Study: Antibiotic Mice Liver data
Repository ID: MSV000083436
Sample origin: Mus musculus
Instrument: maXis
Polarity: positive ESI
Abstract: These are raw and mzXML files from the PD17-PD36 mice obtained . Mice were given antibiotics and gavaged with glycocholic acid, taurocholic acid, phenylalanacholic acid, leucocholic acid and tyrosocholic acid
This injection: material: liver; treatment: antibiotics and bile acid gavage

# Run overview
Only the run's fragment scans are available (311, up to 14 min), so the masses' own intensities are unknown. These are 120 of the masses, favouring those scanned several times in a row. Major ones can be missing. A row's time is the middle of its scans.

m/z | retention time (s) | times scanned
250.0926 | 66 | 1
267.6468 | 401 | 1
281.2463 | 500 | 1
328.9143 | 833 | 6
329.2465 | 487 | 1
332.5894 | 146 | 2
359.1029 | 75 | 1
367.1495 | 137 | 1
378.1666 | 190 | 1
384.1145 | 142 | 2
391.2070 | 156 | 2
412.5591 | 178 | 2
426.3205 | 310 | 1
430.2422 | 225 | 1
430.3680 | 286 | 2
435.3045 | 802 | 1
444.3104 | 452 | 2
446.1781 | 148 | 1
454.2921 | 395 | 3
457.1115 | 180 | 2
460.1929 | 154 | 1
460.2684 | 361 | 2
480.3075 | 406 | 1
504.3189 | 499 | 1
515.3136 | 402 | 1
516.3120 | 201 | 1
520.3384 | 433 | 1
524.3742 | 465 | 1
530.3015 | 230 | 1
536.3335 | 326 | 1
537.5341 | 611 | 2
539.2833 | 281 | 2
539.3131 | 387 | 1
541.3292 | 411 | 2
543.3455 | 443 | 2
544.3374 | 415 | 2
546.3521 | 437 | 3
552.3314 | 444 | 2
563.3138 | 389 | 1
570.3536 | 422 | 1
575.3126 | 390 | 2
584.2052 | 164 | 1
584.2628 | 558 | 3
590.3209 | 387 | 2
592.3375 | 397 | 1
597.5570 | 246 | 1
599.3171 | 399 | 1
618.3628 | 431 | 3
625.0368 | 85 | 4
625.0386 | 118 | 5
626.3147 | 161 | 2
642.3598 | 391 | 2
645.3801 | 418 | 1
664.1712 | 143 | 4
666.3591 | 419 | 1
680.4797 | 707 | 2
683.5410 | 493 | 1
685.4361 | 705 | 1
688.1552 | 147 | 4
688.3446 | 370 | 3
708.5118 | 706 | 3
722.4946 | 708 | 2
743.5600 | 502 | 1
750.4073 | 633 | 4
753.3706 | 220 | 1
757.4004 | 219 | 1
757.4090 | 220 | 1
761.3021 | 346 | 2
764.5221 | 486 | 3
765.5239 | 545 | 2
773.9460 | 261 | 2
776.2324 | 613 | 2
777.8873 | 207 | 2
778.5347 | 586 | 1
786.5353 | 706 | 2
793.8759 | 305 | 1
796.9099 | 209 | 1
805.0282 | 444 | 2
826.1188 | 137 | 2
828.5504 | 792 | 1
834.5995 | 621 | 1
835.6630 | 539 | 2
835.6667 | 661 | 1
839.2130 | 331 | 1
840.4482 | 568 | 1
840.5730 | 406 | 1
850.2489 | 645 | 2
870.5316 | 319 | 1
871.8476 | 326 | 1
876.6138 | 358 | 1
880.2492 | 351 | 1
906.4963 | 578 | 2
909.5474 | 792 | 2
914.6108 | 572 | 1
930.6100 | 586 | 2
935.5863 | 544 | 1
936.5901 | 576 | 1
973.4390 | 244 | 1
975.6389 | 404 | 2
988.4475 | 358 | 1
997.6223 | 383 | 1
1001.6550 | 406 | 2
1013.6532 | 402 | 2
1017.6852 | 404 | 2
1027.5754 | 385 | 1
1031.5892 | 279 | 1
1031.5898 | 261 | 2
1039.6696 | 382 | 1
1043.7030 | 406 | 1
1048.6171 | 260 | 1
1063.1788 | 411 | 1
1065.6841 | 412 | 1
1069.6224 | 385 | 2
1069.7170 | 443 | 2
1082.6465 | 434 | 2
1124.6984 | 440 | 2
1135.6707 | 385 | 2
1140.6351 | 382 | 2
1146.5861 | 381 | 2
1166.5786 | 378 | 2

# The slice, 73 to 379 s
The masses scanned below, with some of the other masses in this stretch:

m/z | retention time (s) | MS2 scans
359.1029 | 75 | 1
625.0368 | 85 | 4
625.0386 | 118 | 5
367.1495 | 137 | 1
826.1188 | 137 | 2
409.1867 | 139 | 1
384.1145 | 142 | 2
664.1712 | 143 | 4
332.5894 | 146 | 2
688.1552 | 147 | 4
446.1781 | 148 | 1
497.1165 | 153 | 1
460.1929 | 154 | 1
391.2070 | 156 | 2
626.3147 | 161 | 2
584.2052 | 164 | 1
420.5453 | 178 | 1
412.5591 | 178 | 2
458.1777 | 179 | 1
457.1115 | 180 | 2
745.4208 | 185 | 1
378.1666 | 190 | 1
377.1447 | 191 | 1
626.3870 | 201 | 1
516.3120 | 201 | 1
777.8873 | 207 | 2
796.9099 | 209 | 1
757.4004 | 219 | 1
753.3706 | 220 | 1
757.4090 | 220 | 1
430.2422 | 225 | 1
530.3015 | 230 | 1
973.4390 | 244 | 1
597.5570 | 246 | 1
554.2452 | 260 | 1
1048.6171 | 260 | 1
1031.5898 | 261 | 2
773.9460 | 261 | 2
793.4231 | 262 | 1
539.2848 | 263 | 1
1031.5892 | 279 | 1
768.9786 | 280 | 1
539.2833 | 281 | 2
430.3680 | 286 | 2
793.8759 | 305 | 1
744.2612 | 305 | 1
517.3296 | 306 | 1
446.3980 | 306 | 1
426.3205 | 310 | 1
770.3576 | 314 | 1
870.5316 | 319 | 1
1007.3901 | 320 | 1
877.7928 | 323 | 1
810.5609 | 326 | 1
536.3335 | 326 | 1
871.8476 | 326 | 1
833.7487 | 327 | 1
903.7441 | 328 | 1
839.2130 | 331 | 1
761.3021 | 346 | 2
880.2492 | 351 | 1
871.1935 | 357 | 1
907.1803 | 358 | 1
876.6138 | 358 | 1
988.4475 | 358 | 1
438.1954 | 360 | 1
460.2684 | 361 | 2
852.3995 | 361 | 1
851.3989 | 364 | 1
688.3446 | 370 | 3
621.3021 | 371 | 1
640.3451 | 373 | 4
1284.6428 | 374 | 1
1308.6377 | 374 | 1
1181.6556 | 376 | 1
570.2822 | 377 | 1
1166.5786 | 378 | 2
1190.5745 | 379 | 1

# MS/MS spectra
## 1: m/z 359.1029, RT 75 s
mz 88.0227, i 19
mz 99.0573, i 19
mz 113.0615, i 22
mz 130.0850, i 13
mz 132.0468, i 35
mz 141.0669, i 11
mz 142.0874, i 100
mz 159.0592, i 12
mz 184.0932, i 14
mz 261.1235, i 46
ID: C11H24N2O7PS+; most likely C11H23N2O7PS as [M+H]+. No structure assigned.

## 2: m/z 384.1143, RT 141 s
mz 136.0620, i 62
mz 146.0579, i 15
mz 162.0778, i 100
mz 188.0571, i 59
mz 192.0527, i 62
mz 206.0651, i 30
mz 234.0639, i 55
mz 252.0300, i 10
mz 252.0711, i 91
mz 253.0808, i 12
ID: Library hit: S-N6-succinyladenosine; C14H17N5O8; [M+H]+; O=C(O)CC(Nc1ncnc2c1ncn2C1OC(CO)C(O)C1O)C(=O)O.
Assigned peaks: m/z 136.0620 C5H6N5+ protonated adenine; m/z 162.0778 C7H8N5+; m/z 188.0571 C8H6N5O+; m/z 192.0527 C9H8N2O3+•; m/z 206.0651 C7H12NO6+; m/z 234.0639 C11H10N2O4+•

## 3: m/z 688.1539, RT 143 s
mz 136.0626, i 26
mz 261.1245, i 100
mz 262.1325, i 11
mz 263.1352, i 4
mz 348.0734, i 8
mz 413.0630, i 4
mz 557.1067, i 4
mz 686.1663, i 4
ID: C21H35N7O13P2S, seen as [M+H]+; assigned to 3'-Dephosphocoenzyme A, CC(C)(COP(=O)(O)OP(=O)(O)OCC1OC(n2cnc3c(N)ncnc32)C(O)C1O)C(O)C(=O)NCCC(=O)NCCS.
Candidates for C21H35N7O13P2S [M+H]+, with the chance of each: 0.95 3'-Dephosphocoenzyme A, CC(C)(COP(=O)(O)OP(=O)(O)OCC1OC(n2cnc3c(N)ncnc32)C(O)C1O)C(O)C(=O)NCCC(=O)NCCS; 0.05 something else

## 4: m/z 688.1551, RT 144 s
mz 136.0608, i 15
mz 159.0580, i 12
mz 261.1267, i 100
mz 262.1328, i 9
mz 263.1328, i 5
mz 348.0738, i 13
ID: C21H35N7O13P2S, seen as [M+H]+; assigned to 3'-Dephosphocoenzyme A, CC(C)(COP(=O)(O)OP(=O)(O)OCC1OC(n2cnc3c(N)ncnc32)C(O)C1O)C(O)C(=O)NCCC(=O)NCCS.
Assigned peaks: m/z 159.0580 C6H11N2OS+
Candidates for C21H35N7O13P2S [M+H]+, with the chance of each: 0.96 3'-Dephosphocoenzyme A, CC(C)(COP(=O)(O)OP(=O)(O)OCC1OC(n2cnc3c(N)ncnc32)C(O)C1O)C(O)C(=O)NCCC(=O)NCCS; 0.04 something else

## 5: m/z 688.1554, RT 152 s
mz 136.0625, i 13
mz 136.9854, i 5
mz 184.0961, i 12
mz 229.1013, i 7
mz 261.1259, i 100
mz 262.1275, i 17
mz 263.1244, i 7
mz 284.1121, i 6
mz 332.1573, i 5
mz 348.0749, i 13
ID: C21H35N7O13P2S, seen as [M+H]+; assigned to 3'-Dephosphocoenzyme A, CC(C)(COP(=O)(O)OP(=O)(O)OCC1OC(n2cnc3c(N)ncnc32)C(O)C1O)C(O)C(=O)NCCC(=O)NCCS. Class: Purine nucleotides.
Assigned peaks: m/z 263.1244 C11H15N6O2+
Candidates for C21H35N7O13P2S [M+H]+, with the chance of each: 0.96 3'-Dephosphocoenzyme A, CC(C)(COP(=O)(O)OP(=O)(O)OCC1OC(n2cnc3c(N)ncnc32)C(O)C1O)C(O)C(=O)NCCC(=O)NCCS; 0.04 something else

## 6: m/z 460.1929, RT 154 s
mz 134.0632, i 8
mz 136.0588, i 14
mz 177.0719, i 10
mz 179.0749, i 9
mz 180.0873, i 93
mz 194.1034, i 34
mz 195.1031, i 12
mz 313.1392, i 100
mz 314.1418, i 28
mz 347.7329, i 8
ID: [M+H]+ of C20H25N7O6, probably 5-methyltetrahydrofolic acid, CN1c2c(nc(N)[nH]c2=O)NCC1CNc1ccc(C(=O)NC(CCC(=O)O)C(=O)O)cc1. Class: Pteridines and derivatives.
Assigned peaks: m/z 180.0873 C7H10N5O+; m/z 194.1034 C8H12N5O+; m/z 195.1031 C14H13N+•
Candidates for C20H25N7O6 [M+H]+, with the chance of each: 0.89 5-methyltetrahydrofolic acid, CN1c2c(nc(N)[nH]c2=O)NCC1CNc1ccc(C(=O)NC(CCC(=O)O)C(=O)O)cc1; 0.11 something else

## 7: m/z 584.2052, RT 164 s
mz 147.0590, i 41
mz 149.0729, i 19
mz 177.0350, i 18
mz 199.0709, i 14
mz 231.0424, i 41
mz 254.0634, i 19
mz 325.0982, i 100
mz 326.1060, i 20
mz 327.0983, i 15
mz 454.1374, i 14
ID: Tentative composition C21H38N5O10S2+.
Assigned peaks: m/z 147.0590 C5H11N2OS+; m/z 177.0350 C8H7N3S+•; m/z 199.0709 C8H11N2O4+; m/z 254.0634 C15H12NOS+; m/z 327.0983 C18H19N2S2+; m/z 454.1374 C18H24N5O7S+

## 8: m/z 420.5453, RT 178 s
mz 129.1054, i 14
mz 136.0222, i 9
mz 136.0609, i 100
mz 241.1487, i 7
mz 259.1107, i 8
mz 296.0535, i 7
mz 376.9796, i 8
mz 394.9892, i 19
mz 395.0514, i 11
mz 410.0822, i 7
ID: No annotation.

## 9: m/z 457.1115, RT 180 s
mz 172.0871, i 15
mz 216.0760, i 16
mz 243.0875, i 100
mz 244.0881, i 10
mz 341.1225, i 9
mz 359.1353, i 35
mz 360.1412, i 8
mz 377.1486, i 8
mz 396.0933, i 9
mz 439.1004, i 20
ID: C17H21N4O9P, [M+H]+: flavin mononucleotide or an isomer (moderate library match). Cc1cc2nc3c(O)nc(=O)nc-3n(CC(O)C(O)C(O)COP(=O)(O)O)c2cc1C.
Assigned peaks: m/z 216.0760 C11H10N3O2+; m/z 243.0875 C12H11N4O2+; m/z 359.1353 C17H19N4O5+; m/z 396.0933 C16H19N3O7P+; m/z 439.1004 C17H20N4O8P+

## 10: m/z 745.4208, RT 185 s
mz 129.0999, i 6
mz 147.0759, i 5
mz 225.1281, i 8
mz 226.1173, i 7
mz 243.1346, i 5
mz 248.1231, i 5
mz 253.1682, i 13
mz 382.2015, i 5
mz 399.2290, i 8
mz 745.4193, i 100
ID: By mass alone: 147.0759 C5H11N2O3+.

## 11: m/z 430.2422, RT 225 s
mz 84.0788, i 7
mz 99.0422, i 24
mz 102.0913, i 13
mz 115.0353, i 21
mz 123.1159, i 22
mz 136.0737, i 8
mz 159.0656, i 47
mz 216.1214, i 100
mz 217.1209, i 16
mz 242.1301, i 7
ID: By mass alone: 123.1159 C9H15+, 102.0913 C5H12NO+.

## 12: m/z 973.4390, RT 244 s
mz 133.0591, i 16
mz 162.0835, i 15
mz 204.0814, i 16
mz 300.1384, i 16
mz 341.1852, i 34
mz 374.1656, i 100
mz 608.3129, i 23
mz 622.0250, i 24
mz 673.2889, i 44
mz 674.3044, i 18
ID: No confident match or formula.

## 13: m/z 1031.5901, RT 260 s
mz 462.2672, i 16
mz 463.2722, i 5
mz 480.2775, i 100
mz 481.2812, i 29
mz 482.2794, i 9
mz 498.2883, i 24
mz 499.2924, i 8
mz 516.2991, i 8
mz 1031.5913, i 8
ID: Ion formula C52H91N2O14S2+; adduct and structure open. Class: Steroids and steroid derivatives.

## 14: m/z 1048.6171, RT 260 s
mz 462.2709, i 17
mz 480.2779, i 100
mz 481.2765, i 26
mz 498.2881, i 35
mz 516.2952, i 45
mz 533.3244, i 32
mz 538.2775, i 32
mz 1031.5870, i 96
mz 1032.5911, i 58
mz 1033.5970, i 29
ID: Tentatively Taurocholic acid, CC(CCC(=O)NCCS(=O)(=O)O)C1CCC2C3C(O)CC4CC(O)CCC4(C)C3CC(O)C12C or a related isomer (C26H45NO7S, [2M+NH4]+). Another ion of the same compound would help confirm this.
Assigned peaks: m/z 1031.5870 C52H91N2O14S2+

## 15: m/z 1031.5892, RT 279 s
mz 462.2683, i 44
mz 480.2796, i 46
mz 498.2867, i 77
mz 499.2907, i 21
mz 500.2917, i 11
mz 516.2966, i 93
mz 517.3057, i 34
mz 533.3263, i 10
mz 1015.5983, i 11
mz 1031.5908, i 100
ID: Ion formula C52H91N2O14S2+; adduct and structure open. Class: Steroids and steroid derivatives.
Assigned peaks: m/z 517.3057 C32H41N2O4+; m/z 1031.5908 C52H91N2O14S2+ (precursor)

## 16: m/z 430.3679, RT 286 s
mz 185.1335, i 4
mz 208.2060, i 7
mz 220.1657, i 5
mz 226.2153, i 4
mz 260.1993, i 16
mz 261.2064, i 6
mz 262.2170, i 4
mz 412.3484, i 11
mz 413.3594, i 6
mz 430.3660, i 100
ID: Tentative composition C28H48NO2+.

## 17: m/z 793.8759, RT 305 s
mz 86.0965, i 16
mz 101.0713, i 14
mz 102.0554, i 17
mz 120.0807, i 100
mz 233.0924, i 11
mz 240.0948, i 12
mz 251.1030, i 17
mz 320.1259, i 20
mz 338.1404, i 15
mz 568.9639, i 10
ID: By mass alone: 120.0807 C8H10N+, 102.0554 C4H8NO2+, 101.0713 C4H9N2O+, 86.0965 C5H12N+.

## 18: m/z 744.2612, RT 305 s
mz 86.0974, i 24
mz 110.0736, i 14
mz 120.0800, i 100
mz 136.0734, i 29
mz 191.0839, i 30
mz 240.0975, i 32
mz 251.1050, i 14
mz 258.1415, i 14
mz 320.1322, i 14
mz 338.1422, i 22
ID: By mass alone: 120.0800 C8H10N+.

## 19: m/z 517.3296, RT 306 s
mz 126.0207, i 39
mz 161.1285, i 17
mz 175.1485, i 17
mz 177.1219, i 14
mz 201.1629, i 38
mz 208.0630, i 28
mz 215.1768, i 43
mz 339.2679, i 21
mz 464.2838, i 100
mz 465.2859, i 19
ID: Ion formula C26H49N2O6S+; adduct and structure open.
Assigned peaks: m/z 161.1285 C7H17N2O2+; m/z 175.1485 C13H19+; m/z 177.1219 C7H17N2O3+; m/z 201.1629 C15H21+; m/z 208.0630 C7H14NO4S+; m/z 339.2679 C24H35O+

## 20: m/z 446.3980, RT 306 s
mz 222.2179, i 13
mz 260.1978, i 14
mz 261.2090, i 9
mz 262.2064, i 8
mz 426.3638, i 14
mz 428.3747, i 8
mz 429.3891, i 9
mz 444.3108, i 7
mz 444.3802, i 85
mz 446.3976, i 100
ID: Tentative composition C29H52NO2+. A better scan would help confirm this.

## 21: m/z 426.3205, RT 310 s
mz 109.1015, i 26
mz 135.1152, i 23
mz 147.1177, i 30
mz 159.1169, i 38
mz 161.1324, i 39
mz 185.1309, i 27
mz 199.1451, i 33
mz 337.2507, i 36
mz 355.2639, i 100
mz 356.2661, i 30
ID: [M+NH4]+ of C24H40O5; best candidate, uncertain: Muricholic acid, CC(CCC(=O)O)C1CCC2C3C(O)C(O)C4CC(O)CCC4(C)C3CCC12C.

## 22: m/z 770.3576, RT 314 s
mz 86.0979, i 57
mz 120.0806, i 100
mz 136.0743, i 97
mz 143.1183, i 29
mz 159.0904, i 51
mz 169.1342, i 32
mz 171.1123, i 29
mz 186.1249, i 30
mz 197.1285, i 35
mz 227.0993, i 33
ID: By mass alone: 171.1123 C8H15N2O2+, 120.0806 C8H10N+.

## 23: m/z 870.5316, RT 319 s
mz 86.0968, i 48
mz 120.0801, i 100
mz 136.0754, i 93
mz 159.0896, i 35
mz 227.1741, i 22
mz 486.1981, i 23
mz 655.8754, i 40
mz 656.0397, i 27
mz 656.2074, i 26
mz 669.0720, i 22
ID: By mass alone: 136.0754 C8H10NO+, 120.0801 C8H10N+, 86.0968 C5H12N+.

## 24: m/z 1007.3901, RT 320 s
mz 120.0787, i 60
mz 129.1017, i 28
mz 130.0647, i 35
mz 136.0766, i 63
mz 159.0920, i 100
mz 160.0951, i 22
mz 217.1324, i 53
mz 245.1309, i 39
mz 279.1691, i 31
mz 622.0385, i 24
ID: By mass alone: 130.0647 C9H8N+, 129.1017 C6H13N2O+.

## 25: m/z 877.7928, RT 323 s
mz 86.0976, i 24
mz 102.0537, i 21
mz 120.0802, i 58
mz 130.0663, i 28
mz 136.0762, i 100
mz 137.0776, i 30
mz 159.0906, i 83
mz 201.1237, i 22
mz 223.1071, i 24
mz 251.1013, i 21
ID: By mass alone: 159.0906 C10H11N2+, 120.0802 C8H10N+.

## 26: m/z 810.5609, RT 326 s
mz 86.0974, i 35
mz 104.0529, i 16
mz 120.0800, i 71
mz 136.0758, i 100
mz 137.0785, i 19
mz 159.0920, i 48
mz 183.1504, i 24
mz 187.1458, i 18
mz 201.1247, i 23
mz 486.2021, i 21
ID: By mass alone: 136.0758 C8H10NO+, 120.0800 C8H10N+.

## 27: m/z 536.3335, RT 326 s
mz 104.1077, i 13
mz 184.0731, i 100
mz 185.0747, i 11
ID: Probably PC 18:1, C26H50NO8P, as [M+H]+.
Assigned peaks: m/z 104.1077 C5H14NO+

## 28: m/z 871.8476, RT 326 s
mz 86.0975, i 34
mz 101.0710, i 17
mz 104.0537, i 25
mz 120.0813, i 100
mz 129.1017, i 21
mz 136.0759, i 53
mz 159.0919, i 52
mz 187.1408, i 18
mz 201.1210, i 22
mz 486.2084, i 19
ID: By mass alone: 159.0919 C10H11N2+, 136.0759 C8H10NO+, 129.1017 C6H13N2O+, 101.0710 C4H9N2O+.

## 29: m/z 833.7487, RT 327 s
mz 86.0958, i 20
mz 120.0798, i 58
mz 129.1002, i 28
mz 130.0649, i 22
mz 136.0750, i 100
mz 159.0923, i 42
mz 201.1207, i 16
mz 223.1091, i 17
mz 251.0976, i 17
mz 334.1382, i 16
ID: By mass alone: 130.0649 C9H8N+, 120.0798 C8H10N+, 86.0958 C5H12N+.

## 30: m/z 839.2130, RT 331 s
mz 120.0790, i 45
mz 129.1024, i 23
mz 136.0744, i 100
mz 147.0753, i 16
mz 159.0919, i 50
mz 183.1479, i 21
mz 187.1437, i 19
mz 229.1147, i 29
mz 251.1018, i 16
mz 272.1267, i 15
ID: By mass alone: 159.0919 C10H11N2+, 129.1024 C6H13N2O+.

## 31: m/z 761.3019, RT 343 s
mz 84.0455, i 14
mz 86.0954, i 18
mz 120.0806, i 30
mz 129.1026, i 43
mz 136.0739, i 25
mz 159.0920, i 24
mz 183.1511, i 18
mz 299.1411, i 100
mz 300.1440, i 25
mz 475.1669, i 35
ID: Tentative composition C39H45N4O12+.
Assigned peaks: m/z 86.0954 C5H12N+; m/z 120.0806 C8H10N+; m/z 129.1026 C6H13N2O+; m/z 136.0739 C6H8N4+•; m/z 159.0920 C10H11N2+; m/z 475.1669 C18H27N4O11+

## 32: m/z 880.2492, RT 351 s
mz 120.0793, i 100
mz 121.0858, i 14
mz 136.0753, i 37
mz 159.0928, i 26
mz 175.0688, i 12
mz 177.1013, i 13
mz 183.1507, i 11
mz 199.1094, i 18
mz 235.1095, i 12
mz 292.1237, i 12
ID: By mass alone: 136.0753 C8H10NO+, 121.0858 C5H13O3+.

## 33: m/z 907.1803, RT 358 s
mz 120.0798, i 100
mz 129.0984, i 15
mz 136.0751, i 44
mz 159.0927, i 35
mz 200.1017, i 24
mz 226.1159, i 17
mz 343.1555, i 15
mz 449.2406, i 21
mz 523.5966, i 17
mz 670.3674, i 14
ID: By mass alone: 136.0751 C8H10NO+, 120.0798 C8H10N+.

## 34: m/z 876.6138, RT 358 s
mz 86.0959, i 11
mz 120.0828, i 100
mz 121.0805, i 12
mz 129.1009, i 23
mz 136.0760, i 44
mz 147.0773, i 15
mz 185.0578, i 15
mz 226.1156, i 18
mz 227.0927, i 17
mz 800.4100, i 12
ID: By mass alone: 136.0760 C8H10NO+, 86.0959 C5H12N+.

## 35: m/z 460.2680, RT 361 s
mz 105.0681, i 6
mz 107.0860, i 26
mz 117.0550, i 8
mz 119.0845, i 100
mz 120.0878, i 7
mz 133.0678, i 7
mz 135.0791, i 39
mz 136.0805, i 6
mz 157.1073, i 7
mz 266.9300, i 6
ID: By mass alone: 157.1073 C6H13N4O+, 117.0550 C5H9O3+, 107.0860 C8H11+.

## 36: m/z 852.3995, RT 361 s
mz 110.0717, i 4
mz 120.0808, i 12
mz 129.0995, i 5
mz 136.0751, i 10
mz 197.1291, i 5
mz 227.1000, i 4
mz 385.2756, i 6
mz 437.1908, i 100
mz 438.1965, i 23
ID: By mass alone: 136.0751 C8H10NO+, 120.0808 C8H10N+.

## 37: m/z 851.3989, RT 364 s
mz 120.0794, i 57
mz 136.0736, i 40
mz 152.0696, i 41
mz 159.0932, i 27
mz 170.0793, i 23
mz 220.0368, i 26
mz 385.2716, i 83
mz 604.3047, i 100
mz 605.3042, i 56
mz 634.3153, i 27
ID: No confident match or formula.

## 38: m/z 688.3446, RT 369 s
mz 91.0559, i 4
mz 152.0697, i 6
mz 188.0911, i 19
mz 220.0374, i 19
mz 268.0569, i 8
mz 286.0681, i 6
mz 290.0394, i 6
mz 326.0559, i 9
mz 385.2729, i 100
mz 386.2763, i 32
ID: Tentative composition C33H55NO12P+.
Assigned peaks: m/z 152.0697 C8H10NO2+; m/z 188.0911 C8H14NO4+; m/z 268.0569 C8H15NO7P+; m/z 286.0681 C8H17NO8P+; m/z 326.0559 C17H13NO4P+; m/z 385.2729 C25H37O3+
Candidates for C33H54NO12P [M+H]+, with the chance of each: 0.33 CCC=CCC=CCC=CCC=CCC=CCC=CCCC(=O)OC(CO)COP(=O)(O)OCCNCC1(O)OCC(O)C(O)C1O; 0.14 CCC=CCC=CCC=CCC=CCC=CCC=CCCC(=O)OCC(O)COP(=O)(O)OCCNCC1(O)OCC(O)C(O)C1O; 0.53 something else

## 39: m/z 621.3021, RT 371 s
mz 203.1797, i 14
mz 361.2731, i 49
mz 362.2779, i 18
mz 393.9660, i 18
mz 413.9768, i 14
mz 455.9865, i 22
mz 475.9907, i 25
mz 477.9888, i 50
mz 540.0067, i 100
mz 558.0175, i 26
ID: Ion formula C29H50O12P+; adduct and structure open. Some main peaks are unassigned, so the spectrum may be mixed.

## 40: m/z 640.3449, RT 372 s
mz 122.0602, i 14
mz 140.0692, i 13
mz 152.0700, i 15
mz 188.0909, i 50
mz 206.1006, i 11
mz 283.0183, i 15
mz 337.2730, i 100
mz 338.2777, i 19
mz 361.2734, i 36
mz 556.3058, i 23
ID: C29H55NO12P+; most likely C29H54NO12P as [M+H]+. No structure assigned.
Assigned peaks: m/z 122.0602 C7H8NO+; m/z 152.0700 C8H10NO2+; m/z 188.0909 C8H14NO4+; m/z 337.2730 C21H37O3+; m/z 361.2734 C23H37O3+
Candidates for C29H54NO12P [M+H]+, with the chance of each: 0.44 CCCCCC=CCC=CCCCCCCCC(=O)OCC(O)COP(=O)(O)OCCNCC1(O)OCC(O)C(O)C1O; 0.27 CCCCCC=CCC=CCCCCCCCC(=O)OC(CO)COP(=O)(O)OCCNCC1(O)OCC(O)C(O)C1O; 0.06 Hexosyl LPE 18:2, CCCCCC=CCC=CCCCCCCCC(=O)OC(CO)COP(=O)(O)OCCNC1OC(CO)C(O)C(O)C1O; 0.23 something else

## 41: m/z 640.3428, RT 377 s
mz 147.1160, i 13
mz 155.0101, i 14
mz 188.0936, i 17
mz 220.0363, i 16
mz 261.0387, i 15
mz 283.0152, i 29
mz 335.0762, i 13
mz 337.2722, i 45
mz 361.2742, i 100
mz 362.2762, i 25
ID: Tentative composition C29H55NO12P+. A better scan would help confirm this.
Assigned peaks: m/z 147.1160 C11H15+; m/z 155.0101 C3H8O5P+; m/z 220.0363 C7H11NO5P+; m/z 261.0387 C13H9O6+; m/z 283.0152 C15H8O4P+; m/z 335.0762 C16H15O8+; m/z 337.2722 C21H37O3+; m/z 361.2742 C23H37O3+
Candidates for C29H54NO12P [M+H]+, with the chance of each: 0.12 CCCCCC=CCC=CCCCCCCCC(=O)OCC(O)COP(=O)(O)OCCNCC1(O)OCC(O)C(O)C1O; 0.08 CCCCCC=CCC=CCCCCCCCC(=O)OC(CO)COP(=O)(O)OCCNCC1(O)OCC(O)C(O)C1O; 0.80 something else

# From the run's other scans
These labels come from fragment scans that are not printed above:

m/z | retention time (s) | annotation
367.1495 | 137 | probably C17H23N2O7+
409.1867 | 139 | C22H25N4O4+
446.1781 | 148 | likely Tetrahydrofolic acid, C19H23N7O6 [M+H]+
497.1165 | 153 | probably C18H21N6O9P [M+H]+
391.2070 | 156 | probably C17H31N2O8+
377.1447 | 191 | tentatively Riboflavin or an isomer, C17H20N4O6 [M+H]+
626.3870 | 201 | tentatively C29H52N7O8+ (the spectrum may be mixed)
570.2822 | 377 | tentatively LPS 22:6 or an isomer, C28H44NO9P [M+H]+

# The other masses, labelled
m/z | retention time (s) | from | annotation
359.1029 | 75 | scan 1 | probably C11H23N2O7PS [M+H]+
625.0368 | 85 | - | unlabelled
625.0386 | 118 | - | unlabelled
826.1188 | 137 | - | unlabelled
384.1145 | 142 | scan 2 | putatively S-N6-succinyladenosine, C14H17N5O8 [M+H]+
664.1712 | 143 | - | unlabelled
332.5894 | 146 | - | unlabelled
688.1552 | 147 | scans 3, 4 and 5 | 3'-Dephosphocoenzyme A, C21H35N7O13P2S [M+H]+
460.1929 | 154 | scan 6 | likely 5-methyltetrahydrofolic acid, C20H25N7O6 [M+H]+
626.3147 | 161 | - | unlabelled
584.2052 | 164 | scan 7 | tentatively C21H38N5O10S2+
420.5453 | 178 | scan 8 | unlabelled
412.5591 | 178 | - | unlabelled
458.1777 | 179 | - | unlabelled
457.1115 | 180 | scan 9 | tentatively flavin mononucleotide or an isomer, C17H21N4O9P [M+H]+
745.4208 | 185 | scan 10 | unlabelled
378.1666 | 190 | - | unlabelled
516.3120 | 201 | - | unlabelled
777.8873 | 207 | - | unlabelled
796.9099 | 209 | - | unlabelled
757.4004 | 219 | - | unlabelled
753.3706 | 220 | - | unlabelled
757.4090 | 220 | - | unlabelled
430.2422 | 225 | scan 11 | unlabelled
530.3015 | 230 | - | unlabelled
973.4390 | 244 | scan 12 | unlabelled
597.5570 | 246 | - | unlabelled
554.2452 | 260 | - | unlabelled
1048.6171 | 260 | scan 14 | tentatively Taurocholic acid or an isomer, C26H45NO7S [2M+NH4]+
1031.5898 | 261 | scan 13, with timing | probably [2M+H]+ of the molecule that gives 1048.6171 (tentatively Taurocholic acid or an isomer)
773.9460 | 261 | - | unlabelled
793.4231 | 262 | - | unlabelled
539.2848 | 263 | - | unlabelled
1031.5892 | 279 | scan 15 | C52H91N2O14S2+
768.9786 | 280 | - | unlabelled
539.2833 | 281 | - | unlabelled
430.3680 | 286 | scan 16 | tentatively C28H48NO2+
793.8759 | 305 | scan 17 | unlabelled
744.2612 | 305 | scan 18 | unlabelled
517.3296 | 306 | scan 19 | C26H49N2O6S+
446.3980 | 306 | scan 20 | tentatively C29H52NO2+
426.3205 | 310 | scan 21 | tentatively Muricholic acid, C24H40O5 [M+NH4]+
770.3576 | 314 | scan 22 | unlabelled
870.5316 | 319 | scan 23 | unlabelled
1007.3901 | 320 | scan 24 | unlabelled
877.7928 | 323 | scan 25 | unlabelled
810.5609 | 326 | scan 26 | unlabelled
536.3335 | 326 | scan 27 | likely PC 18:1, C26H50NO8P [M+H]+
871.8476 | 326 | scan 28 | unlabelled
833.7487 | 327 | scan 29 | unlabelled
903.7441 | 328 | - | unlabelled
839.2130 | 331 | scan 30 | unlabelled
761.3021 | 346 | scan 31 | tentatively C39H45N4O12+
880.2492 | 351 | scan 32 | unlabelled
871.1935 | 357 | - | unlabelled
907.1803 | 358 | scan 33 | unlabelled
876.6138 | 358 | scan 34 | unlabelled
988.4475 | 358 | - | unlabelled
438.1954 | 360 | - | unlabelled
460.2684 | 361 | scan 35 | unlabelled
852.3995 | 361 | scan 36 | unlabelled
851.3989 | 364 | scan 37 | unlabelled
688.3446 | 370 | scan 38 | tentatively C33H55NO12P+
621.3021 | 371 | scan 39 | probably C29H50O12P+ (the spectrum may be mixed)
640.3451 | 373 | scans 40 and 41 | probably C29H54NO12P [M+H]+
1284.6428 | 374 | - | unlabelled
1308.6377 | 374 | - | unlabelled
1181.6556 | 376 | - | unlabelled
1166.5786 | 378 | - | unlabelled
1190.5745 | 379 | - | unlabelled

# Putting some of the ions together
- At 260 s, 2 masses probably come from one molecule, tentatively Taurocholic acid or an isomer (C26H45NO7S): 1048.6171 [2M+NH4]+ and 1031.5898 [2M+H]+.